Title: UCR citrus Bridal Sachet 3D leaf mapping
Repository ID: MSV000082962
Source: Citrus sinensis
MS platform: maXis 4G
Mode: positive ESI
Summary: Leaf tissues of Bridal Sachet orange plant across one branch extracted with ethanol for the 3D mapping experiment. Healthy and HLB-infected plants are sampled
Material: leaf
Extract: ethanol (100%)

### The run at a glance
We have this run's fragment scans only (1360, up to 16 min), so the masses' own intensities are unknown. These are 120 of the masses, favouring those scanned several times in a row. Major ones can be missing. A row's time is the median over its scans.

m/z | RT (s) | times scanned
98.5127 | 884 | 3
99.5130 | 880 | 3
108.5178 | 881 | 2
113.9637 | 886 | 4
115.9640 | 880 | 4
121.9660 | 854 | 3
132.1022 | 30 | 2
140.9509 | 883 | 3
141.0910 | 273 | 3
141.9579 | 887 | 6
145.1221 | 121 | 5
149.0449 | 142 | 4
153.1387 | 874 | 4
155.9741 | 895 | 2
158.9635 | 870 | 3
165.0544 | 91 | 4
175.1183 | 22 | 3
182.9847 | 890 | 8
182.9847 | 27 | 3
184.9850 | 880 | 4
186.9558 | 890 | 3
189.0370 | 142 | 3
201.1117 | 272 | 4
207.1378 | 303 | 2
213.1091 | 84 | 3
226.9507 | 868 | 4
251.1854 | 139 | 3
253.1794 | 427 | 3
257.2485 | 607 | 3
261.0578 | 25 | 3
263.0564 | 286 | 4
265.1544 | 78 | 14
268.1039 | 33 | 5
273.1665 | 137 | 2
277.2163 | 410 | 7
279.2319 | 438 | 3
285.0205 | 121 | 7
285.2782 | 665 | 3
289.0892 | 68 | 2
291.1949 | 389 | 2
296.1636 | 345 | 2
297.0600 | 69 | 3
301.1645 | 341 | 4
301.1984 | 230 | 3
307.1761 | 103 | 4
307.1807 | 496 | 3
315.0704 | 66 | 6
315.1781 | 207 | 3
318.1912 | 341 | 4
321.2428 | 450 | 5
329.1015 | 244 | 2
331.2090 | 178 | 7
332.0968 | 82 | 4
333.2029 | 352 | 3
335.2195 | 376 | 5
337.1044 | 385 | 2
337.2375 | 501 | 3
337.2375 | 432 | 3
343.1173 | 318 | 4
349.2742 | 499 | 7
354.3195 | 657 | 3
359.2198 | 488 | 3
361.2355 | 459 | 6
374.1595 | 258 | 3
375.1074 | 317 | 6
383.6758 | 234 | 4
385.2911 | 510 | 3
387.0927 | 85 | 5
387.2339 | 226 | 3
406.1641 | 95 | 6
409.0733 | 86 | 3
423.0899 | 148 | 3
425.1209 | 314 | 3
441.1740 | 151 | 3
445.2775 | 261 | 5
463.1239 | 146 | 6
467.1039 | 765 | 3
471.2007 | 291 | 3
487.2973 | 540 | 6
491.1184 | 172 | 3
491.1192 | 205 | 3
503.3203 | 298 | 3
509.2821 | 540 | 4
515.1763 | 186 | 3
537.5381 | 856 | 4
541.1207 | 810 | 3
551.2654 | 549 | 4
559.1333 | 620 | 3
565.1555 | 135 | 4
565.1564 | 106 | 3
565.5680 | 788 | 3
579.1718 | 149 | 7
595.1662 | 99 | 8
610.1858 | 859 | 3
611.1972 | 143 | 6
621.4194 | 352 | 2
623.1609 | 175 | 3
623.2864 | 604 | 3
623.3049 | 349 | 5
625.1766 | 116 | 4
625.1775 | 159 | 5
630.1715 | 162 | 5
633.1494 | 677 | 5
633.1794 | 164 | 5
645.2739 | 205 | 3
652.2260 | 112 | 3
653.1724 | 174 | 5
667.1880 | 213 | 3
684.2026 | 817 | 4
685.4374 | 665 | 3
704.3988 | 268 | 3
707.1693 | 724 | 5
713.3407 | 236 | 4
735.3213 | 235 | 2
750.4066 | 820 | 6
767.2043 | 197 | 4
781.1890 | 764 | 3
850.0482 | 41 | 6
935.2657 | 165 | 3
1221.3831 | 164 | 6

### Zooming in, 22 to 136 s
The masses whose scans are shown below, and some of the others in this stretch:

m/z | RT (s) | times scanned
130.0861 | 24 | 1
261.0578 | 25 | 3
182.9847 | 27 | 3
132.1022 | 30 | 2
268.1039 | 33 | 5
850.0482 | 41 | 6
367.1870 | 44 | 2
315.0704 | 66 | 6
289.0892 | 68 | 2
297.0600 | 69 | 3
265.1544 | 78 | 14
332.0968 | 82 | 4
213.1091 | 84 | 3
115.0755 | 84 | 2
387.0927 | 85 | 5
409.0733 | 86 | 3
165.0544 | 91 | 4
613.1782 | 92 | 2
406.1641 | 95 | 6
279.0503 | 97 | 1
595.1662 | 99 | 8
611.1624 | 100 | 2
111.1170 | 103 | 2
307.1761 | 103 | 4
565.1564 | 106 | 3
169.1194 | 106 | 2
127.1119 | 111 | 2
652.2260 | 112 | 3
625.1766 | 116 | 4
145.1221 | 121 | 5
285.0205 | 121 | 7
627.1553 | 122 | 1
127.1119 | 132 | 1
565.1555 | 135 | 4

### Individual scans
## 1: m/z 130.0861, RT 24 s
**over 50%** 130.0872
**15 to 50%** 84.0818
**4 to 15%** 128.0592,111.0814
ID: Likely formula C6H11NO2 ([M+H]+, ion C6H12NO2+). Likely class: Carboxylic acids and derivatives.
Peaks: 130.0872 C6H12NO2+ (precursor); 84.0818 C5H10N+ loss of CH2O2

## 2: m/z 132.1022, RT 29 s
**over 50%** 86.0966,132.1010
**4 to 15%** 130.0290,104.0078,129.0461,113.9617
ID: Likely formula C6H13NO2 ([M+H]+, ion C6H14NO2+). Likely class: Carboxylic acids and derivatives.
Peaks: 132.1010 C6H14NO2+ (precursor); 86.0966 C5H12N+ loss of CH2O2

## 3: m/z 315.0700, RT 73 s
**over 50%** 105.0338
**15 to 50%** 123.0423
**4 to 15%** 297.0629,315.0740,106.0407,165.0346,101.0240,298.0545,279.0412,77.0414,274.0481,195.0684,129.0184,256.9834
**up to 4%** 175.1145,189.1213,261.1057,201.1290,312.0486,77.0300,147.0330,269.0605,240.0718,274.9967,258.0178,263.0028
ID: Composition C13H15O9+; not identified further. This ion alone may not settle the call.
Peaks: 129.0184 C5H5O4+ loss of C8H10O5; 123.0423 C7H7O2+ loss of C6H8O7; 105.0338 C7H5O+; 101.0240 C4H5O3+

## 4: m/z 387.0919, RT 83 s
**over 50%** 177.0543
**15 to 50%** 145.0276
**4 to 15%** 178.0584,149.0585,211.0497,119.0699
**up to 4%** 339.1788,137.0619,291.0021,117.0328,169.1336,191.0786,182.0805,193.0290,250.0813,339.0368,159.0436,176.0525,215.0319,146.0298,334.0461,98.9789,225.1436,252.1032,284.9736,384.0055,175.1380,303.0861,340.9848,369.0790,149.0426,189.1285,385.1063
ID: Likely formula C16H18O11 ([M+H]+, ion C16H19O11+).
Peaks: 177.0543 C10H9O3+; 149.0585 C9H9O2+; 145.0276 C9H5O2+; 119.0699 C5H11O3+

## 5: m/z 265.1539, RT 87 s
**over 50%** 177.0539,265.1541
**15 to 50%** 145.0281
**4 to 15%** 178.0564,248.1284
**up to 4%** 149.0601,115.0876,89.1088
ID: Neutral formula C14H20N2O3 ([M+H]+); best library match Feruloylputrescine, SMILES COc1cc(C=CC(=O)NCCCCN)ccc1O.
Peaks: 265.1541 C14H21N2O3+ (precursor); 248.1284 C14H18NO3+ loss of NH3; 177.0539 C10H9O3+ feruloyl acylium; 149.0601 C9H9O2+ from *C=Cc1ccc(O)c(OC)c1; 145.0281 C9H5O2+; 115.0876 C5H11N2O+ from *C(=O)NCCCCN

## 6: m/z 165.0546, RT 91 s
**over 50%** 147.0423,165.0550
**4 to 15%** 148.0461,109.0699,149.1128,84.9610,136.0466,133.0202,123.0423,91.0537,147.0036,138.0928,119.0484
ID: Composition C9H9O3+; not identified further. Likely class: Cinnamic acids and derivatives.
Peaks: 165.0550 C9H9O3+ (precursor); 147.0423 C9H7O2+ loss of H2O; 123.0423 C7H7O2+ loss of C2H2O; 119.0484 C8H7O+ loss of CH2O2; 91.0537 C7H7+ loss of C2H2O3

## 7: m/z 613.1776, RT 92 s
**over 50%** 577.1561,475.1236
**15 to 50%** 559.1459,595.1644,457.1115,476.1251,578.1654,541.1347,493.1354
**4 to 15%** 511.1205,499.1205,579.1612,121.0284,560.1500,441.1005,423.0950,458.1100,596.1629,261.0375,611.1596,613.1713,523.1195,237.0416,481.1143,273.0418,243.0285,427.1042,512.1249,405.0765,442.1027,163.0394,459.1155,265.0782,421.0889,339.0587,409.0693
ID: Likely formula C27H32O16 ([M+H]+, ion C27H33O16+).
Peaks: 613.1713 C27H33O16+ (precursor); 595.1644 C27H31O15+ loss of H2O; 577.1561 C27H29O14+ loss of 2 H2O; 559.1459 C27H27O13+ loss of 3 H2O; 541.1347 C27H25O12+; 523.1195 C27H23O11+; 511.1205 C26H23O11+; 499.1205 C25H23O11+; 493.1354 C23H25O12+ loss of C4H8O4; 441.1005 C19H21O12+ loss of C8H12O4; 427.1042 C15H23O14+ loss of C12H10O2; 423.0950 C12H23O16+ loss of C15H10; 405.0765 C19H17O10+; 273.0418 C7H13O11+; 261.0375 C13H9O6+; 243.0285 C13H7O5+; 163.0394 C9H7O3+; 121.0284 C7H5O2+
Possible structures for C27H32O16 [M+H]+ (probability): O=C(CC(=O)c1c(O)c(C2OC(CO)C(O)C(O)C2O)c(O)c(C2OC(CO)C(O)C(O)C2O)c1O)c1ccc(O)cc1, p=0.08; O=C1CC(O)(c2ccc(O)cc2)Oc2c1c(O)c(C1OC(CO)C(O)C(O)C1O)c(O)c2C1OC(CO)C(O)C(O)C1O, p=0.07; Hydroxysafflor Yellow A, O=C1C(=C(O)C=Cc2ccc(O)cc2)C(O)=C(C2OC(CO)C(O)C(O)C2O)C(=O)C1(O)C1OC(CO)C(O)C(O)C1O, p=0.03; something else, p=0.82

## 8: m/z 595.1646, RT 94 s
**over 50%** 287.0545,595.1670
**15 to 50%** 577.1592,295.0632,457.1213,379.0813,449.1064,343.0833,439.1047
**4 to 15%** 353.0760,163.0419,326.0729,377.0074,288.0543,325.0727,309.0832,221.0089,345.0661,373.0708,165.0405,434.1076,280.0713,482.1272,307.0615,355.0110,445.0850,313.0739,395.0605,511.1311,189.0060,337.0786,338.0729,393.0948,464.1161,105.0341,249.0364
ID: Composition C27H31O15+; not identified further.
Peaks: 595.1670 C27H31O15+ (precursor); 457.1213 C16H25O15+ loss of C11H6; 449.1064 C21H21O11+ loss of C6H10O4; 439.1047 C16H23O14+ loss of C11H8O; 395.0605 C17H15O11+; 355.0110 C10H11O14+; 345.0661 C10H17O13+; 337.0786 C12H17O11+; 325.0727 C11H17O11+; 313.0739 C10H17O11+; 309.0832 C11H17O10+; 307.0615 C18H11O5+; 295.0632 C10H15O10+; 287.0545 C15H11O6+; 249.0364 C12H9O6+; 105.0341 C7H5O+

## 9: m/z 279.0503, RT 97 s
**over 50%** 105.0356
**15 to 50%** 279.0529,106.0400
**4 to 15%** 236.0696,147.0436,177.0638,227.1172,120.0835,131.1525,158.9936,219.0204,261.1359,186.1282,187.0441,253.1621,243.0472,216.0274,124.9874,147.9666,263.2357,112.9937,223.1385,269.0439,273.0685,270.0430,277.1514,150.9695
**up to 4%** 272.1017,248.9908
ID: Tentative composition C13H11O7+. This ion alone may not settle the call. Some main peaks are unassigned, so the spectrum may be mixed.

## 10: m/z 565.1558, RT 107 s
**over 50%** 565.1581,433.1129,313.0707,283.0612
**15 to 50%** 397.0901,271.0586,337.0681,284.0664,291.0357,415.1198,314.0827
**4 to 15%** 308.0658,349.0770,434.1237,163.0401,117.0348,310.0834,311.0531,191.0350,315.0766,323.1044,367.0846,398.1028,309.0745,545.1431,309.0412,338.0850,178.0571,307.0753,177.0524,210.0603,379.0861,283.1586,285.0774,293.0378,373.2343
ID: Likely formula C26H28O14 ([M+H]+, ion C26H29O14+).
Peaks: 565.1581 C26H29O14+ (precursor); 433.1129 C21H21O10+ loss of C5H8O4; 397.0901 C21H17O8+ loss of C5H12O6; 379.0861 C14H19O12+ loss of C12H10O2; 367.0846 C13H19O12+ loss of C13H10O2; 349.0770 C13H17O11+; 337.0681 C19H13O6+; 323.1044 C23H15O2+; 313.0707 C17H13O6+; 311.0531 C17H11O6+; 309.0745 C18H13O5+; 291.0357 C10H11O10+; 285.0774 C16H13O5+; 283.0612 C16H11O5+; 271.0586 C15H11O5+; 191.0350 C10H7O4+; 177.0524 C10H9O3+

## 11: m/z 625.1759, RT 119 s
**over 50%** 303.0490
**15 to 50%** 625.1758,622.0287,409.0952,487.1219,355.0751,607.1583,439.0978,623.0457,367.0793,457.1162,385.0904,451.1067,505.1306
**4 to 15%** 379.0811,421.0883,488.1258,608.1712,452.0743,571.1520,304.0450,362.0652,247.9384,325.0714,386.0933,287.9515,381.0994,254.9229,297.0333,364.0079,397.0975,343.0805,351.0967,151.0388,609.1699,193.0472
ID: Composition C28H33O16+; not identified further.
Peaks: 625.1758 C28H33O16+ (precursor); 607.1583 C28H31O15+ loss of H2O; 505.1306 C24H25O12+ loss of C4H8O4; 487.1219 C24H23O11+ loss of C4H10O5; 457.1162 C16H25O15+ loss of C12H8O; 451.1067 C17H23O14+ loss of C11H10O2; 409.0952 C15H21O13+; 397.0975 C14H21O13+; 385.0904 C20H17O8+; 381.0994 C14H21O12+; 367.0793 C20H15O7+; 343.0805 C18H15O7+; 325.0714 C18H13O6+; 303.0490 C15H11O7+; 193.0472 C10H9O4+; 151.0388 C8H7O3+

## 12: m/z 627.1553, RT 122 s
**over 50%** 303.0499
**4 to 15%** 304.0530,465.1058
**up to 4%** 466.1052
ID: Likely formula C27H30O17 ([M+H]+, ion C27H31O17+). Likely class: Flavonoids.
Peaks: 303.0499 C15H11O7+
Possible structures for C27H30O17 [M+H]+ (probability): q-Gal-glu, O=c1c(OC2OC(CO)C(O)C(O)C2O)c(-c2ccc(O)c(O)c2)oc2cc(OC3OC(CO)C(O)C(O)C3O)cc(O)c12, p=0.24; Quercetin 3-gentiobioside, O=c1c(OC2OC(COC3OC(CO)C(O)C(O)C3O)C(O)C(O)C2O)c(-c2ccc(O)c(O)c2)oc2cc(O)cc(O)c12, p=0.07; Quercetin 3-O-sophoroside, O=c1c(OC2OC(CO)C(O)C(O)C2OC2OC(CO)C(O)C(O)C2O)c(-c2ccc(O)c(O)c2)oc2cc(O)cc(O)c12, p=0.07; Quercetin-3,4'-O-di-beta-glucoside, O=c1c(OC2OC(CO)C(O)C(O)C2O)c(-c2ccc(OC3OC(CO)C(O)C(O)C3O)c(O)c2)oc2cc(O)cc(O)c12, p=0.04; Quercetin 3-beta-laminaribioside, O=c1c(OC2OC(CO)C(O)C(OC3OC(CO)C(O)C(O)C3O)C2O)c(-c2ccc(O)c(O)c2)oc2cc(O)cc(O)c12, p=0.04; something else, p=0.54

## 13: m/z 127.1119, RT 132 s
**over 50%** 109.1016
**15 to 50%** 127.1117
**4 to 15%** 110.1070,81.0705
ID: Composition C8H15O+; not identified further.
Peaks: 127.1117 C8H15O+ (precursor); 109.1016 C8H13+ loss of H2O; 81.0705 C6H9+ loss of C2H6O

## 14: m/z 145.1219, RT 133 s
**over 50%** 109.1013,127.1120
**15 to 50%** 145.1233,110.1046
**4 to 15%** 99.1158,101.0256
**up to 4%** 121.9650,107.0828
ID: Likely formula C8H16O2 ([M+H]+, ion C8H17O2+).
Peaks: 145.1233 C8H17O2+ (precursor); 127.1120 C8H15O+ loss of H2O; 109.1013 C8H13+ loss of 2 H2O; 99.1158 C7H15+ loss of CH2O2
Possible structures for C8H16O2 [M+H]+ (probability): Tetrahydro-2,5-dimethyl-2H-pyranmethanol, CC1CCC(C)(CO)OC1, p=0.13; something else, p=0.87

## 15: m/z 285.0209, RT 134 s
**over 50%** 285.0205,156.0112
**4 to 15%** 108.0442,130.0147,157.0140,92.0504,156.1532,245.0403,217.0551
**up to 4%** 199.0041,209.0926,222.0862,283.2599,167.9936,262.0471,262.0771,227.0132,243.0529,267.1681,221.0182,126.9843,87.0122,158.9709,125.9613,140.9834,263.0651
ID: [M+H]+ of C10H9ClN4O2S, probably Sulfachloropyridazine, Nc1ccc(S(=O)(=O)Nc2ccc(Cl)nn2)cc1. Likely class: Benzene and substituted derivatives.
Peaks: 285.0205 C10H10ClN4O2S+ (precursor); 217.0551 C10H9N4S+ loss of HClO2; 156.0112 C6H6NO2S+ from *S(=O)(=O)c1ccc(N)cc1; 130.0147 C4H5ClN3+ from *Nc1ccc(Cl)nn1; 108.0442 C6H6NO+ loss of C4H4ClN3OS; 92.0504 C6H6N+ from *c1ccc(N)cc1
Possible structures for C10H9ClN4O2S [M+H]+ (probability): Sulfachloropyridazine, Nc1ccc(S(=O)(=O)Nc2ccc(Cl)nn2)cc1, p=0.76; Sulfaclozine, Nc1ccc(S(=O)(=O)Nc2cncc(Cl)n2)cc1, p=0.11; something else, p=0.13

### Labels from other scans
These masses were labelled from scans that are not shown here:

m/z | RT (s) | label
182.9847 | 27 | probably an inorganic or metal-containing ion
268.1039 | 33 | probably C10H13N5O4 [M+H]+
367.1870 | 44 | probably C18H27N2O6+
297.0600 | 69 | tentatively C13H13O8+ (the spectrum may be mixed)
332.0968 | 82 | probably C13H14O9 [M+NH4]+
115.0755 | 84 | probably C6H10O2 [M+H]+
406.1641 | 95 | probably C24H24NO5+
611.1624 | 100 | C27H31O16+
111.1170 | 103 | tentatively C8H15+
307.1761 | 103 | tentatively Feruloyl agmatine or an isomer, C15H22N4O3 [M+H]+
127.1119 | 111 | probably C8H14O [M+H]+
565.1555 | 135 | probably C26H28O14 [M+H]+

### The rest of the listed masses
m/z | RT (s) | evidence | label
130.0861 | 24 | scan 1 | probably C6H11NO2 [M+H]+
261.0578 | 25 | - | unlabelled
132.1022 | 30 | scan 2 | probably C6H13NO2 [M+H]+
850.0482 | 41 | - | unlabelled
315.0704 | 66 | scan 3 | probably C13H15O9+
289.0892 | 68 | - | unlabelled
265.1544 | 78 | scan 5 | putatively Feruloylputrescine, C14H20N2O3 [M+H]+
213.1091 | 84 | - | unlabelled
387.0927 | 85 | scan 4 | probably C16H18O11 [M+H]+
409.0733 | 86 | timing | probably [M+Na]+ of the molecule that gives 387.0927 (C16H18O11)
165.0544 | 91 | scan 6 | C9H9O3+
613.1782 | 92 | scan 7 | probably C27H32O16 [M+H]+
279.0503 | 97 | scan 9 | tentatively C13H11O7+ (the spectrum may be mixed)
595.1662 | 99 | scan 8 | C27H31O15+
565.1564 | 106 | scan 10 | probably C26H28O14 [M+H]+
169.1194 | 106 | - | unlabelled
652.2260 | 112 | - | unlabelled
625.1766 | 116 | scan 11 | C28H33O16+
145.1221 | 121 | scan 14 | probably C8H16O2 [M+H]+
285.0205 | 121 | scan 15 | likely Sulfachloropyridazine, C10H9ClN4O2S [M+H]+, often an added standard
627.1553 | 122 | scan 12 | probably C27H30O17 [M+H]+
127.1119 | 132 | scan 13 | C8H15O+

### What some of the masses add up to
- At 85 s, 2 masses probably come from one molecule, C16H18O11: 387.0927 [M+H]+ and 409.0733 [M+Na]+.